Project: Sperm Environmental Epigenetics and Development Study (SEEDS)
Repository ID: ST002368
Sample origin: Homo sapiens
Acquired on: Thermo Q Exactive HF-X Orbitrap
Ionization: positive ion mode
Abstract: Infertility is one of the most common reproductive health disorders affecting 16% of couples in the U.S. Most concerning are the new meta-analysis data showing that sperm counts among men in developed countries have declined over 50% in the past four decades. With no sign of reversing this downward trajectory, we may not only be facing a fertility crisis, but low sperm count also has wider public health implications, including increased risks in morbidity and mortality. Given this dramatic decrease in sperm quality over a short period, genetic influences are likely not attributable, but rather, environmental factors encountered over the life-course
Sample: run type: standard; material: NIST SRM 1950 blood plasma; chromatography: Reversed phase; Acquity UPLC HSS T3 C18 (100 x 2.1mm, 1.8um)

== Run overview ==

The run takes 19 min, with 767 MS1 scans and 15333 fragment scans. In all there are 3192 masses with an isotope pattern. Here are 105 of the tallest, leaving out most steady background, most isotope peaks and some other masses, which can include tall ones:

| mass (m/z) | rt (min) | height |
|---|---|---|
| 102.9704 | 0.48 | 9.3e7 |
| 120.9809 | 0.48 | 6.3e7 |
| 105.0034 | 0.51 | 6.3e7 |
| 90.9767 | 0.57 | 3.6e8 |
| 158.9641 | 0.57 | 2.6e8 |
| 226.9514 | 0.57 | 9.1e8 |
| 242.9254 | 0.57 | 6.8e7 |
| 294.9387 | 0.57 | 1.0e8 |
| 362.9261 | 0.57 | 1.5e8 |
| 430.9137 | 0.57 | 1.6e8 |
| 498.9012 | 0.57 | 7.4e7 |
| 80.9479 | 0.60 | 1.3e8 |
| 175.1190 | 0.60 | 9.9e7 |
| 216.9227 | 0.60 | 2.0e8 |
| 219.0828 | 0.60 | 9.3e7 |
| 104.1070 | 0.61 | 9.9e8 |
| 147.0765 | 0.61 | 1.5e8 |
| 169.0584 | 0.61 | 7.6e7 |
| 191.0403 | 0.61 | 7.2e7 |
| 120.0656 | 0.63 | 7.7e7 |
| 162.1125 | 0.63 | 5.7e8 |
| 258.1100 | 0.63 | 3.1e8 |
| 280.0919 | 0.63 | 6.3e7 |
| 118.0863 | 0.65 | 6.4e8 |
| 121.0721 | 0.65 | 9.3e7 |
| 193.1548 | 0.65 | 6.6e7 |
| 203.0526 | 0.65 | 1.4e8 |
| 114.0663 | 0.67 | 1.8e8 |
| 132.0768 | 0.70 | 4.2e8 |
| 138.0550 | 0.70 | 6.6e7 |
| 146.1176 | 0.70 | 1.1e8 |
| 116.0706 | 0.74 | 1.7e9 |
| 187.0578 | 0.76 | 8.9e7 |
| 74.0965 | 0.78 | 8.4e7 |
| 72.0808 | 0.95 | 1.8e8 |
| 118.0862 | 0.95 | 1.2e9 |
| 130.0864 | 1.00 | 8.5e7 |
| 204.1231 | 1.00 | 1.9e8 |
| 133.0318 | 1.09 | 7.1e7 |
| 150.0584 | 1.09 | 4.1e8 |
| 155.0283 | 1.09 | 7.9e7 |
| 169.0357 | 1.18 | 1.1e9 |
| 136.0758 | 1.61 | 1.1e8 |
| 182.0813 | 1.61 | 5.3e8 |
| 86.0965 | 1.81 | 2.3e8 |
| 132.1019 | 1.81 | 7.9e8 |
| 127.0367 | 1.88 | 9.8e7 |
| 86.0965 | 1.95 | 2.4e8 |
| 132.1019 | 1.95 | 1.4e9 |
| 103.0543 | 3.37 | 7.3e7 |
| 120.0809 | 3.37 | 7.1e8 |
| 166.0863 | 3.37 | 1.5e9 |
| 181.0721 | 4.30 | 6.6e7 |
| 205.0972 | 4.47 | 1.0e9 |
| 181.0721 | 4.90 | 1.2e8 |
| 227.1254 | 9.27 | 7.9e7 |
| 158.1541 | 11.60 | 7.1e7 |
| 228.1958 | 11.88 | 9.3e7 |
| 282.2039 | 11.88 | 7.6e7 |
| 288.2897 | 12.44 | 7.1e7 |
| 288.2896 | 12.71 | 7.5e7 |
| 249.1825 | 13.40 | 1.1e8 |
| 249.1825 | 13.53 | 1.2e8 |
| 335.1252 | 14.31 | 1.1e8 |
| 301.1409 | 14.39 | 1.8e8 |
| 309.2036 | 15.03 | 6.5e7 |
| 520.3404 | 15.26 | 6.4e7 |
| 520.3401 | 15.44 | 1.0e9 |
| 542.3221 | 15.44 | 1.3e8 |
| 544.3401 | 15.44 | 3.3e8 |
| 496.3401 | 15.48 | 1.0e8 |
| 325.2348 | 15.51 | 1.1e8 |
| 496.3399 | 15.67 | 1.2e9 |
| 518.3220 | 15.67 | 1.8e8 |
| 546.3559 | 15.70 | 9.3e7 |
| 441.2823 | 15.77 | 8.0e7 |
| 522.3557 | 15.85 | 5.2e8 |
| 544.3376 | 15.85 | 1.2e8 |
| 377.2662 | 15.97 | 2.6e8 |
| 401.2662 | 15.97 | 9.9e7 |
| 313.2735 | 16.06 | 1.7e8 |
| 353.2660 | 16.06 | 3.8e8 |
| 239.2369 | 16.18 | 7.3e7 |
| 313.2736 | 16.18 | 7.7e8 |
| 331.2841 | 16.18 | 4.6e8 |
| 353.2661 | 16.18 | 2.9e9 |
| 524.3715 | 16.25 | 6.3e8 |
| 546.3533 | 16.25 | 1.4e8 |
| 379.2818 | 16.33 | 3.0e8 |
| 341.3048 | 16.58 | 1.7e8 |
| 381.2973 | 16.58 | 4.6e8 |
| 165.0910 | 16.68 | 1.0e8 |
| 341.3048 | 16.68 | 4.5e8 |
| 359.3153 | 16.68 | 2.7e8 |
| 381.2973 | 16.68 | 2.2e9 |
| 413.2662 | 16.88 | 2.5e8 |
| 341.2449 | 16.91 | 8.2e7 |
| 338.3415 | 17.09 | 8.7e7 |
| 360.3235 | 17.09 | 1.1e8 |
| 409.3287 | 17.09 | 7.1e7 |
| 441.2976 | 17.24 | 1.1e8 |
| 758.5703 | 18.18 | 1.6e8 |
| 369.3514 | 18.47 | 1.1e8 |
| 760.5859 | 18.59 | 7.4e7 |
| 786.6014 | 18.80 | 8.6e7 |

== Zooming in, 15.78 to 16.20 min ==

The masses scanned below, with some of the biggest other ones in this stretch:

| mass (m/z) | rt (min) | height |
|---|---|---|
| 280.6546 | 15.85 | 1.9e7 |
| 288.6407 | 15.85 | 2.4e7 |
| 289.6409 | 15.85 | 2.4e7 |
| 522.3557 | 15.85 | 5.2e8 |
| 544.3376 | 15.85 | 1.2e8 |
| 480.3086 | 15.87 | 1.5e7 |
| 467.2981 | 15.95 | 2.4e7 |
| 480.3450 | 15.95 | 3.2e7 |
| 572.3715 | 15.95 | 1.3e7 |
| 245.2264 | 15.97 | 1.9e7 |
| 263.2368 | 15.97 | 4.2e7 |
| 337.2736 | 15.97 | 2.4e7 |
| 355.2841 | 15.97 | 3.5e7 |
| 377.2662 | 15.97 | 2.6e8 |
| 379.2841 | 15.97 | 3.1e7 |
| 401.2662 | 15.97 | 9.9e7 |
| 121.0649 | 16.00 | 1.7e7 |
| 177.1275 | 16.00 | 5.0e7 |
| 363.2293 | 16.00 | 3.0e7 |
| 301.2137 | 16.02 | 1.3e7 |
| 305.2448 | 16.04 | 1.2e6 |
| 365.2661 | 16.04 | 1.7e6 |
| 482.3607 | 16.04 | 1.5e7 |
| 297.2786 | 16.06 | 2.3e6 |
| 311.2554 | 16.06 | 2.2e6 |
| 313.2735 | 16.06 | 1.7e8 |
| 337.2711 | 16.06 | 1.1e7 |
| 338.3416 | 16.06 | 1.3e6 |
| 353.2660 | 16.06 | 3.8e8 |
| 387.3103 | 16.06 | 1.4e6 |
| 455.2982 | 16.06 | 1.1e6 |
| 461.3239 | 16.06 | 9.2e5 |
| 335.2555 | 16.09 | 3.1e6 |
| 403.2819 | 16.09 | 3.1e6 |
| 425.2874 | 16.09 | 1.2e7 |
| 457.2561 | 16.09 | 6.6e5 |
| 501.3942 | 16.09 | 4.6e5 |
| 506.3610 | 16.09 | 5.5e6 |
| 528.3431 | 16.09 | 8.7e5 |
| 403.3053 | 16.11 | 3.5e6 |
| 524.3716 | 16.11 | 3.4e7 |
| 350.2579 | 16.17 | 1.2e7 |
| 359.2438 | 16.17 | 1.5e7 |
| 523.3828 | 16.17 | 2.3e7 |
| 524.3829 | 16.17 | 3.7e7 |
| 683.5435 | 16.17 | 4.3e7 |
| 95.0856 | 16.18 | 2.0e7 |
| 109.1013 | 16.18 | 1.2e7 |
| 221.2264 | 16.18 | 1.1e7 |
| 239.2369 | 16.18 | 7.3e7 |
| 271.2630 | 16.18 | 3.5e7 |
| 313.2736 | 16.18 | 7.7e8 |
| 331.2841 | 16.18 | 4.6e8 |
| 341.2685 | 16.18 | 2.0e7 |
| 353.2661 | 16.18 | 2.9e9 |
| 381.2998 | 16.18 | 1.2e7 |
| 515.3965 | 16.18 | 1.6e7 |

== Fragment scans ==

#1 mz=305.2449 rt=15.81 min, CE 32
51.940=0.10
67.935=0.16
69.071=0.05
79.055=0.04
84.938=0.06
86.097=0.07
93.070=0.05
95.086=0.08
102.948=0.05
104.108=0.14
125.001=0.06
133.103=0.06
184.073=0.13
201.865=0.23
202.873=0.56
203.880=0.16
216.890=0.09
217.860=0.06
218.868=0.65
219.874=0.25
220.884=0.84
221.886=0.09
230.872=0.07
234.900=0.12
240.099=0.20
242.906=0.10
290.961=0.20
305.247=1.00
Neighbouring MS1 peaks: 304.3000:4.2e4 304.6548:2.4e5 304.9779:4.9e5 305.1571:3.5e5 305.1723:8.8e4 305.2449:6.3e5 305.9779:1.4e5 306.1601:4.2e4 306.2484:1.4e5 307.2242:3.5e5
Ion formula C18H34NaO2+; adduct and structure open. Another ion of the same compound would help confirm this. Some main peaks are unassigned, so the spectrum may be mixed. The spectrum may be mixed.

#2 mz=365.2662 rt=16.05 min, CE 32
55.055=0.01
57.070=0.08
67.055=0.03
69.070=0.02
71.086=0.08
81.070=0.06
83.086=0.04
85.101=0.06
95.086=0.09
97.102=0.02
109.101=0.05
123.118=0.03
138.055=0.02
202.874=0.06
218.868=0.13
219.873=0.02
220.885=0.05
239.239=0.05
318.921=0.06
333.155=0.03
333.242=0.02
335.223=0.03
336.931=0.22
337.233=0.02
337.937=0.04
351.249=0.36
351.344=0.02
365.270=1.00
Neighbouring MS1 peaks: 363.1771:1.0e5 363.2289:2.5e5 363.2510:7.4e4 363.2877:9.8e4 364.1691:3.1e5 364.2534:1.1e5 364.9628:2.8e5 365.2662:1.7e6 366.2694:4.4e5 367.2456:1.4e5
Small ions: 109.101 C8H13+, 97.102 C7H13+, 95.086 C7H11+, 85.101 C6H13+, 83.086 C6H11+, 81.070 C6H9+, 71.086 C5H11+, 69.070 C5H9+, 67.055 C5H7+, 57.070 C4H9+.

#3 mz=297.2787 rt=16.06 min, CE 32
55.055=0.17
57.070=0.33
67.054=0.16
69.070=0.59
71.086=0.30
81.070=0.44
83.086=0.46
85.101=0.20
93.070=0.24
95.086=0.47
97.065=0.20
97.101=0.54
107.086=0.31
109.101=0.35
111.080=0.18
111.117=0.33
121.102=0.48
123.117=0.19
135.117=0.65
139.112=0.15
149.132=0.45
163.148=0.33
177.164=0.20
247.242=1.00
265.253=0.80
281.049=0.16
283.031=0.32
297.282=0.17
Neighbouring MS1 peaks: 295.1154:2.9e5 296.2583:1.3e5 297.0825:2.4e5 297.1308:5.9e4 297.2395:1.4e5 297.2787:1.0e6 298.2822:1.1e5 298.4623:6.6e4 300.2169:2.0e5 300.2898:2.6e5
A weak lead: FA 18:1 methyl ester, C19H36O2, [M+H]+. Confidence 0.64.
Peak assignments:
  55.055 = C4H7+
  57.070 = C4H9+
  67.054 = C5H7+
  69.070 = C5H9+
  71.086 = C5H11+
  81.070 = C6H9+
  83.086 = C6H11+
  85.101 = C6H13+
  93.070 = C7H9+
  95.086 = C7H11+
  97.065 = C6H9O+
  97.101 = C7H13+
  107.086 = C8H11+
  109.101 = C8H13+
  111.080 = C7H11O+
  111.117 = C8H15+
  121.102 = C9H13+
  123.117 = C9H15+
  135.117 = C10H15+
  139.112 = C9H15O+
  149.132 = C11H17+
  163.148 = C12H19+
  247.242 = C18H31+
  265.253 = C18H33O+ (loss of CH4O)
  297.282 = C19H37O2+ (precursor)

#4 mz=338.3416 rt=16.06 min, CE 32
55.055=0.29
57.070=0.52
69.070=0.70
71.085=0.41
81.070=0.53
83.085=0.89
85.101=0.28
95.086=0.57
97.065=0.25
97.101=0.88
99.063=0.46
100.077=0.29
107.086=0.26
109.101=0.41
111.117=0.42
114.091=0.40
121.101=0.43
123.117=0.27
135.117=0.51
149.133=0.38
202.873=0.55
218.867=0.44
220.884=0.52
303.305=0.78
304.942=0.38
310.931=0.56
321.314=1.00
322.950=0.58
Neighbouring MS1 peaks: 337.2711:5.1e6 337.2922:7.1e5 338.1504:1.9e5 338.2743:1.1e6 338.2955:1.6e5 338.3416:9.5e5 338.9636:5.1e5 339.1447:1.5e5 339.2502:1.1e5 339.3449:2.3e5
Lipid FA 22:1 amide (C22H43NO, [M+H]+); chains and positions are not fixed. Confidence 0.92.
Peak assignments:
  55.055 = C4H7+
  57.070 = C4H9+
  69.070 = C5H9+
  71.085 = C5H11+
  81.070 = C6H9+
  83.085 = C6H11+
  85.101 = C6H13+
  95.086 = C7H11+
  97.065 = C6H9O+
  97.101 = C7H13+
  107.086 = C8H11+
  109.101 = C8H13+
  111.117 = C8H15+
  114.091 = C6H12NO+
  121.101 = C9H13+
  123.117 = C9H15+
  135.117 = C10H15+
  149.133 = C11H17+
  303.305 = C22H39+ (loss of H2O + NH3)
  321.314 = C22H41O+ (loss of NH3)

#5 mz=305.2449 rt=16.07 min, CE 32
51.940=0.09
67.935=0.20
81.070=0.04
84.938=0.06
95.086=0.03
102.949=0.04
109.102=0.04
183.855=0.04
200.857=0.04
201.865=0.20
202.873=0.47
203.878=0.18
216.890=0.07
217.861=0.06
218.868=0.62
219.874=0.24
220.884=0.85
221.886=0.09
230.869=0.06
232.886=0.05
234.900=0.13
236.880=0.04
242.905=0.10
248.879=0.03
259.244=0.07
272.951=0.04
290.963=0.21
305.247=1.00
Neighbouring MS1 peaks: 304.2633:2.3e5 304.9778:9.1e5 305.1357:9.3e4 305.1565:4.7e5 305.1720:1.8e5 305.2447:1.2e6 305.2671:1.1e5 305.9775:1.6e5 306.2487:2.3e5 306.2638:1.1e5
Ion formula C18H34NaO2+; adduct and structure open. Another ion of the same compound would help confirm this. Some main peaks are unassigned, so the spectrum may be mixed. The spectrum may be mixed.

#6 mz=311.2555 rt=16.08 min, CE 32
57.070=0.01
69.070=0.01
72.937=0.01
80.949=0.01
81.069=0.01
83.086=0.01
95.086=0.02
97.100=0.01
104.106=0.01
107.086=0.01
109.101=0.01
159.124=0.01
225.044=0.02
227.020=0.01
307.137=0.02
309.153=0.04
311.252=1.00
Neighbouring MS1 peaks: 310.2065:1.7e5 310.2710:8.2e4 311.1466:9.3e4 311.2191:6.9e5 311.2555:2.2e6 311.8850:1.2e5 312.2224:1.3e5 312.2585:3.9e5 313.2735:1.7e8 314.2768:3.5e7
Small ions: 159.124 C6H15N4O+, 107.086 C8H11+, 95.086 C7H11+, 83.086 C6H11+, 69.070 C5H9+, 57.070 C4H9+.

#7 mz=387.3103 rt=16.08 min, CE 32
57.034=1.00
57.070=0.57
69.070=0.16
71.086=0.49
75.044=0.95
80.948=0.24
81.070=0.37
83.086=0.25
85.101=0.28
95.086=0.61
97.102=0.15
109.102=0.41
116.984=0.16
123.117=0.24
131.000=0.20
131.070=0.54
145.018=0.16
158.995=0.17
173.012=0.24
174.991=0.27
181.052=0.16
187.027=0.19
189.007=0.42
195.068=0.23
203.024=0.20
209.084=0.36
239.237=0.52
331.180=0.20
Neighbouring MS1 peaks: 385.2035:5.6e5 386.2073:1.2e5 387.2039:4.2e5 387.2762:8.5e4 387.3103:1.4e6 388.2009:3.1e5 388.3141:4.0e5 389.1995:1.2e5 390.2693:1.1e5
Tentative composition C22H43O5+. Confidence 0.68.
Peak assignments:
  57.034 = C3H5O+
  57.070 = C4H9+
  69.070 = C5H9+
  71.086 = C5H11+
  75.044 = C3H7O2+
  81.070 = C6H9+
  83.086 = C6H11+
  85.101 = C6H13+
  95.086 = C7H11+
  97.102 = C7H13+
  109.102 = C8H13+
  123.117 = C9H15+
  131.070 = C6H11O3+
  239.237 = C16H31O+

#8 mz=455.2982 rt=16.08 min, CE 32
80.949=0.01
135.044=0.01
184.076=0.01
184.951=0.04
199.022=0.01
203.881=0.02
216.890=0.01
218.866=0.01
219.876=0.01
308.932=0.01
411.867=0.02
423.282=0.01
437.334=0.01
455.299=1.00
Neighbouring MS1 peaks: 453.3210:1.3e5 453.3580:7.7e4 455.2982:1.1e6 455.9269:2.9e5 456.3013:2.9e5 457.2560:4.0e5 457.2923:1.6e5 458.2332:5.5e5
Tentative composition C23H44NaO7+. Another ion of the same compound would help confirm this.

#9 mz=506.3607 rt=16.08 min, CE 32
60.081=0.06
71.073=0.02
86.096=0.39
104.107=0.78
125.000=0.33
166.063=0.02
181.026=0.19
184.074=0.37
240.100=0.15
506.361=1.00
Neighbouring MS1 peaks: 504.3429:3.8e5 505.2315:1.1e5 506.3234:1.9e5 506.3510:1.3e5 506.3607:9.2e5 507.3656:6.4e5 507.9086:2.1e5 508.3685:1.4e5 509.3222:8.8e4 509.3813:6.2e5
C26H52NO6P, seen as [M+H]+: LPC O-18:2. Compound class: ether lysophosphatidylcholine.
Peak assignments:
  86.096 = C5H12N+
  104.107 = C5H14NO+
  125.000 = C2H6O4P+
  166.063 = C5H13NO3P+
  181.026 = C5H10O5P+
  184.074 = C5H15NO4P+
  240.100 = C8H19NO5P+
  506.361 = C26H53NO6P+ (precursor)

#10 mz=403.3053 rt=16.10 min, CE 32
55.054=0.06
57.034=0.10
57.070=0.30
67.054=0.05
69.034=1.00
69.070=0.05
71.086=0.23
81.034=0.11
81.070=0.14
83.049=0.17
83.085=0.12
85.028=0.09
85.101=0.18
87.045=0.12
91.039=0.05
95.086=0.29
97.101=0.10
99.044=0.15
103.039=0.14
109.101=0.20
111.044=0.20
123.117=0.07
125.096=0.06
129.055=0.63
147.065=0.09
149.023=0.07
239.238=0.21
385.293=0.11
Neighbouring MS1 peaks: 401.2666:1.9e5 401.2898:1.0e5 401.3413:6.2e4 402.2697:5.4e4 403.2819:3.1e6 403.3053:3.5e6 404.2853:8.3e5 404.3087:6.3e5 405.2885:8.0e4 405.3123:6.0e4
Tentatively Span 40, CCCCCCCCCCCCCCCC(=O)OCC(O)C1OCC(O)C1O or a related isomer (C22H42O6, [M+H]+). Confidence 0.66. Likely class: Fatty Acyls.
Peak assignments:
  55.054 = C4H7+
  57.034 = C3H5O+
  57.070 = C4H9+
  67.054 = C5H7+
  69.034 = C4H5O+
  69.070 = C5H9+
  71.086 = C5H11+
  81.034 = C5H5O+
  81.070 = C6H9+
  83.049 = C5H7O+
  83.085 = C6H11+
  85.028 = C4H5O2+
  85.101 = C6H13+
  87.045 = C4H7O2+
  91.039 = C3H7O3+
  95.086 = C7H11+
  97.101 = C7H13+
  99.044 = C5H7O2+
  103.039 = C4H7O3+
  109.101 = C8H13+
  111.044 = C6H7O2+
  123.117 = C9H15+
  125.096 = C8H13O+
  129.055 = C6H9O3+
  147.065 = C6H11O4+
  239.238 = C16H31O+

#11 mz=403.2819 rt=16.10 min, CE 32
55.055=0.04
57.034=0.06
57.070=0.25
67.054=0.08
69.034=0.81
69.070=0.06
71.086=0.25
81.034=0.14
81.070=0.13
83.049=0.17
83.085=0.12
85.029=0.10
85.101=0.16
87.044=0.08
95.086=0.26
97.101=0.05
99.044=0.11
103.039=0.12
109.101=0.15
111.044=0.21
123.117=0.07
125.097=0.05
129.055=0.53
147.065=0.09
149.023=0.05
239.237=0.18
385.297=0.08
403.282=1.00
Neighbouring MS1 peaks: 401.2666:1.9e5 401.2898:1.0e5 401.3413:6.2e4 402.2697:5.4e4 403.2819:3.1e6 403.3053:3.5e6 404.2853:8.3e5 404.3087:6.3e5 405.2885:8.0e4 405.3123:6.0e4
Tentative composition C23H40NaO4+. Another ion of the same compound would help confirm this. Confidence 0.76. The spectrum may be mixed.
Peak assignments:
  55.055 = C4H7+
  57.034 = C3H5O+
  57.070 = C4H9+
  67.054 = C5H7+
  69.034 = C4H5O+
  69.070 = C5H9+
  71.086 = C5H11+
  81.034 = C5H5O+
  81.070 = C6H9+
  83.049 = C5H7O+
  83.085 = C6H11+
  85.029 = C4H5O2+
  85.101 = C6H13+
  87.044 = C4H7O2+
  95.086 = C7H11+
  97.101 = C7H13+
  99.044 = C5H7O2+
  103.039 = C4H7O3+
  109.101 = C8H13+
  111.044 = C6H7O2+
  123.117 = C9H15+
  125.097 = C8H13O+
  129.055 = C6H9O3+
  147.065 = C6H11O4+
  239.237 = C16H31O+
  403.282 = C23H40NaO4+ (precursor)

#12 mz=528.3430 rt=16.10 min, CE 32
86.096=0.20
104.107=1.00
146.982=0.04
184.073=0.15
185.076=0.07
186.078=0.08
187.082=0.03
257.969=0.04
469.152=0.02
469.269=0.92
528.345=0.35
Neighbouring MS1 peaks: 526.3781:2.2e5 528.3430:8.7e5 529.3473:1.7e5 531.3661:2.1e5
Comes out with scan 9, and together they fit one molecule, C26H52NO6P, as [M+H]+ there and [M+Na]+ here. A weak lead: LPC O-18:2, C26H52NO6P, [M+Na]+. Confidence 0.67.
Peak assignments:
  86.096 = C5H12N+
  104.107 = C5H14NO+
  146.982 = C2H5NaO4P+
  469.269 = C23H43NaO6P+ (loss of C3H9N)
  528.345 = C26H52NNaO6P+ (precursor)

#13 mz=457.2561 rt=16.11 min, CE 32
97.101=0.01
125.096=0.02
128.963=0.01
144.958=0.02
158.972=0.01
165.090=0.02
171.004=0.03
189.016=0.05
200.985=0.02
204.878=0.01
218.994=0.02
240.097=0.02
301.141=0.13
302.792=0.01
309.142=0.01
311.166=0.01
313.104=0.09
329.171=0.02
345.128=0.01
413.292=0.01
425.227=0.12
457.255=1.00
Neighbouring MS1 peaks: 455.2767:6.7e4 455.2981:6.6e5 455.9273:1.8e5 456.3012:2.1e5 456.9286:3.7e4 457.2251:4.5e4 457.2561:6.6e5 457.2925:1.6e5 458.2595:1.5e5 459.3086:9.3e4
Small ions: 125.096 C8H13O+, 97.101 C7H13+.

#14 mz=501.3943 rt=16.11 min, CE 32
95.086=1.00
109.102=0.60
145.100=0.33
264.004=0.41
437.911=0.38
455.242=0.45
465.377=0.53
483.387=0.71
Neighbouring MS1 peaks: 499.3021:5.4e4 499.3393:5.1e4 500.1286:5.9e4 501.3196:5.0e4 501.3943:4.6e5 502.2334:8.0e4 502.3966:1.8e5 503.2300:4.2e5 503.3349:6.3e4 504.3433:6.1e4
Tentative composition C32H53O4+.

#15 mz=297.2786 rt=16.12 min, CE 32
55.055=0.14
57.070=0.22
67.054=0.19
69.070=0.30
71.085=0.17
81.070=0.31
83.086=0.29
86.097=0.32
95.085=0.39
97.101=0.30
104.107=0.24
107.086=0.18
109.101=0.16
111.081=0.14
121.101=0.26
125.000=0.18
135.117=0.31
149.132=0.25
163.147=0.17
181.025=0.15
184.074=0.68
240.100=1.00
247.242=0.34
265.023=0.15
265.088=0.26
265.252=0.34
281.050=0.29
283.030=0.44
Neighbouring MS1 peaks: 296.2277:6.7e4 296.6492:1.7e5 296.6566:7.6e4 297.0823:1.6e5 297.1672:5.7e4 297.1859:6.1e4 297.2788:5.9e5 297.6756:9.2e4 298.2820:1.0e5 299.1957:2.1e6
Neutral losses: CH4O to 265.252. Small ions: 111.081 C7H11O+, 109.101 C8H13+, 97.101 C7H13+, 95.085 C7H11+, 86.097 C5H12N+, 83.086 C6H11+, 81.070 C6H9+, 71.085 C5H11+, 69.070 C5H9+, 67.054 C5H7+, 57.070 C4H9+, 55.055 C4H7+. The spectrum may be mixed.

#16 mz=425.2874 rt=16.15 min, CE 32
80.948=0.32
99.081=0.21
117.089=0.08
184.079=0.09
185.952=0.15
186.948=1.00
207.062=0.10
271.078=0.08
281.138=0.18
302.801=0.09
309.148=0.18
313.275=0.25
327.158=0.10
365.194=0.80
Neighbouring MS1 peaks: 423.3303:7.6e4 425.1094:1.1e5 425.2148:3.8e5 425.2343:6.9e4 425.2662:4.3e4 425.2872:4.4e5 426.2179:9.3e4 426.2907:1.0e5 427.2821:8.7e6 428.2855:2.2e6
Comes out with scan 10, and the two masses fit one molecule, C22H42O6, as [M+H]+ there and [M+Na]+ here. The ion is then C22H42NaO6+.

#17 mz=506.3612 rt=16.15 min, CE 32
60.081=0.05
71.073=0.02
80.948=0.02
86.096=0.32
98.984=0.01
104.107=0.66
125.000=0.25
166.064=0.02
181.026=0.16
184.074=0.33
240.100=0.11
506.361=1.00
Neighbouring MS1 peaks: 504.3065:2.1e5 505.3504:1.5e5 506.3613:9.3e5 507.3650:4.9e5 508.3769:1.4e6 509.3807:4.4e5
A weak lead: LPC O-18:2, C26H52NO6P, [M+H]+. Confidence 0.50.
Peak assignments:
  60.081 = C3H10N+
  86.096 = C5H12N+
  104.107 = C5H14NO+
  125.000 = C2H6O4P+
  181.026 = C5H10O5P+
  184.074 = C5H15NO4P+
  240.100 = C8H19NO5P+
  506.361 = C26H53NO6P+ (precursor)

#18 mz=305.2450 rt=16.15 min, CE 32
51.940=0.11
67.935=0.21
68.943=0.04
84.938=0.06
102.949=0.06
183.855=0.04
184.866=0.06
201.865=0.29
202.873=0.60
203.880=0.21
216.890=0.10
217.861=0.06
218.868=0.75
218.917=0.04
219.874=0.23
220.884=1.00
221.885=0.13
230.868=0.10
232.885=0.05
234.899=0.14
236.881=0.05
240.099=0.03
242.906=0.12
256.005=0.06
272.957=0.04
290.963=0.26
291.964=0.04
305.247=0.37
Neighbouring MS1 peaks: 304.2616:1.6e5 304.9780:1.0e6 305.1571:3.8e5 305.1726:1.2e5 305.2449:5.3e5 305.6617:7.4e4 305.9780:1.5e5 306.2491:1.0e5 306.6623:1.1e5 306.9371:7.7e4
Ion formula C18H34NaO2+; adduct and structure open. Another ion of the same compound would help confirm this. Some main peaks are unassigned, so the spectrum may be mixed. The spectrum may be mixed.

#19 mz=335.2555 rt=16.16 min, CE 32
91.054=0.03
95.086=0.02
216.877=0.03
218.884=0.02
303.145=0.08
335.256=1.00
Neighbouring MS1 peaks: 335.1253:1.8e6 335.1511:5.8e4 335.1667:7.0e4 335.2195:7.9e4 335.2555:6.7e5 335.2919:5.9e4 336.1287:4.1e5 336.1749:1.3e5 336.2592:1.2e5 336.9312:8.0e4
Small ions: 95.086 C7H11+, 91.054 C7H7+. The spectrum may be mixed.

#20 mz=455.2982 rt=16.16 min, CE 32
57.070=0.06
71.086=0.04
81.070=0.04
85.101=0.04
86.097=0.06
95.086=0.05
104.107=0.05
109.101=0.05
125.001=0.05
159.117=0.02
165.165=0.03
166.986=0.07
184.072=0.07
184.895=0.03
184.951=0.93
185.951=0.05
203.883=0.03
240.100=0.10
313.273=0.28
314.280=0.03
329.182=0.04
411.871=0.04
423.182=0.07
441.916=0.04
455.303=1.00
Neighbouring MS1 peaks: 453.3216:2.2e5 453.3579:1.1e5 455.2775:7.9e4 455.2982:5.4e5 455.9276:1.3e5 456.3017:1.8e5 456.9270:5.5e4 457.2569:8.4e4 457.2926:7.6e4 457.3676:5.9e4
Small ions: 109.101 C8H13+, 104.107 C5H14NO+, 95.086 C7H11+, 86.097 C5H12N+, 57.070 C4H9+.

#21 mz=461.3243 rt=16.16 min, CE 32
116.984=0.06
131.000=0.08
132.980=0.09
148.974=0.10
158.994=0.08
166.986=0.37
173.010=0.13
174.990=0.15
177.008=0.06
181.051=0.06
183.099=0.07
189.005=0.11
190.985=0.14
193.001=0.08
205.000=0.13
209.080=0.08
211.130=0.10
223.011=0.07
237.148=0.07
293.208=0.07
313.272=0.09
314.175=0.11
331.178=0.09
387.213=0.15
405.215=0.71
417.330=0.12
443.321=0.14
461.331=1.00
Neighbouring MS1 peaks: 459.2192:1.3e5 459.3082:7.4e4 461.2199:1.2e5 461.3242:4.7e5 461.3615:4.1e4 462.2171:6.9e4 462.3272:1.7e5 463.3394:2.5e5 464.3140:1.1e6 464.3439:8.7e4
Not annotated.

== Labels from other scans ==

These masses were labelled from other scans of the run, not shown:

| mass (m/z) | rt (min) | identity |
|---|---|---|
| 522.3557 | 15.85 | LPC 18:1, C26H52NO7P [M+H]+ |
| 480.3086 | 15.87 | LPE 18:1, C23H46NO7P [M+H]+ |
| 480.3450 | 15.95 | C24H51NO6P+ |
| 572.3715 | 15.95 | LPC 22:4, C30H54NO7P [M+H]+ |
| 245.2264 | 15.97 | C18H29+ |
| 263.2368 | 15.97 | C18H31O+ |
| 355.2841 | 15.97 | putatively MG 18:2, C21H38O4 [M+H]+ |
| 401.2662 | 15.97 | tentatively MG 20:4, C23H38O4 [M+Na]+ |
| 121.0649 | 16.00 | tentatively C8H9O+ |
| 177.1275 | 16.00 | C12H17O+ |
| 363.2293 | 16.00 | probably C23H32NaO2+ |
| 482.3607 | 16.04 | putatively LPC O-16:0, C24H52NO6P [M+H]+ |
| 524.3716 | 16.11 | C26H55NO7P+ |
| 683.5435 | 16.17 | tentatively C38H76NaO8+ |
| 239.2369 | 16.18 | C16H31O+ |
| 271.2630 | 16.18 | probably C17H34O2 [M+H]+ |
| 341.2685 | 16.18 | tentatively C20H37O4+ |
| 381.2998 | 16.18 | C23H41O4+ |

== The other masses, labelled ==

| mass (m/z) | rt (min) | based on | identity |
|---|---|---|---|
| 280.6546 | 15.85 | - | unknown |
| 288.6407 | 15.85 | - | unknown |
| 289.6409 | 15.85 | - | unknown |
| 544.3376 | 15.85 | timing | probably [M+Na]+ of the molecule that gives 522.3557 (LPC 18:1) |
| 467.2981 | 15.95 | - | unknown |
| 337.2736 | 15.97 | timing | probably [M+H-H2O]+ of the molecule that gives 355.2841 (putatively MG 18:2) |
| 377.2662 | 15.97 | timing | probably [M+Na]+ of the molecule that gives 355.2841 (putatively MG 18:2) |
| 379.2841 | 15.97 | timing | probably [M+H]+ of the molecule that gives 401.2662 (tentatively MG 20:4) |
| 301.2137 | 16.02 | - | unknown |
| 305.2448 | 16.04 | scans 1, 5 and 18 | probably C18H34NaO2+ (the spectrum may be mixed) |
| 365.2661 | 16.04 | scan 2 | unknown |
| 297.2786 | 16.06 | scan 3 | tentatively FA 18:1 methyl ester, C19H36O2 [M+H]+ |
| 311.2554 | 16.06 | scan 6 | unknown |
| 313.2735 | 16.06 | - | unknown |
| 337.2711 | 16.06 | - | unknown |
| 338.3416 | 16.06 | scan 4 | FA 22:1 amide, C22H43NO [M+H]+, usually a lab contaminant |
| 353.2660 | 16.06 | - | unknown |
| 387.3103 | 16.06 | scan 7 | tentatively C22H43O5+ |
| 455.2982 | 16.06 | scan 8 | tentatively C23H44NaO7+ |
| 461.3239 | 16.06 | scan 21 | unknown |
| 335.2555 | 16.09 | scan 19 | unknown |
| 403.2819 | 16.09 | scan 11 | tentatively C23H40NaO4+ (the spectrum may be mixed) |
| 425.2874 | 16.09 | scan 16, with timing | probably [M+Na]+ of the molecule that gives 403.3053 (tentatively Span 40 or an isomer), usually a lab contaminant |
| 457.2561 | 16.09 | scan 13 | unknown |
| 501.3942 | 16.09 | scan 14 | tentatively C32H53O4+ |
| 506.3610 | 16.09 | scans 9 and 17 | putatively LPC O-18:2, C26H52NO6P [M+H]+ |
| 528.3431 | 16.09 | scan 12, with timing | probably [M+Na]+ of the molecule that gives 506.3610 (putatively LPC O-18:2) |
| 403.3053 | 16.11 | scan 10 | tentatively Span 40 or an isomer, C22H42O6 [M+H]+, usually a lab contaminant |
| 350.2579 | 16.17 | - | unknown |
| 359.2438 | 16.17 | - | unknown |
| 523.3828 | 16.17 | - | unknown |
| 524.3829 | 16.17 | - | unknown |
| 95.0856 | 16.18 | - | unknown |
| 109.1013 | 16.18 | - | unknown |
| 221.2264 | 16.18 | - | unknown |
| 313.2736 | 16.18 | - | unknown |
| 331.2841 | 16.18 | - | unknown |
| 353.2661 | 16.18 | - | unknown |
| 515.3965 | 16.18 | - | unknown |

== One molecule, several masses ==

- At 15.85 min, 2 masses probably come from one molecule, LPC 18:1 (C26H52NO7P): 522.3557 [M+H]+ and 544.3376 [M+Na]+.
- At 15.97 min, 3 masses probably come from one molecule, putatively MG 18:2 (C21H38O4): 355.2841 [M+H]+, 377.2662 [M+Na]+ and 337.2736 [M+H-H2O]+.
- At 15.97 min, 2 masses probably come from one molecule, tentatively MG 20:4 (C23H38O4): 401.2662 [M+Na]+ and 379.2841 [M+H]+.
- At 16.09 min, 2 masses probably come from one molecule, putatively LPC O-18:2 (C26H52NO6P): 506.3610 [M+H]+ and 528.3431 [M+Na]+.
- At 16.11 min, 2 masses probably come from one molecule, tentatively Span 40 or an isomer (C22H42O6), usually a lab contaminant: 403.3053 [M+H]+ and 425.2874 [M+Na]+.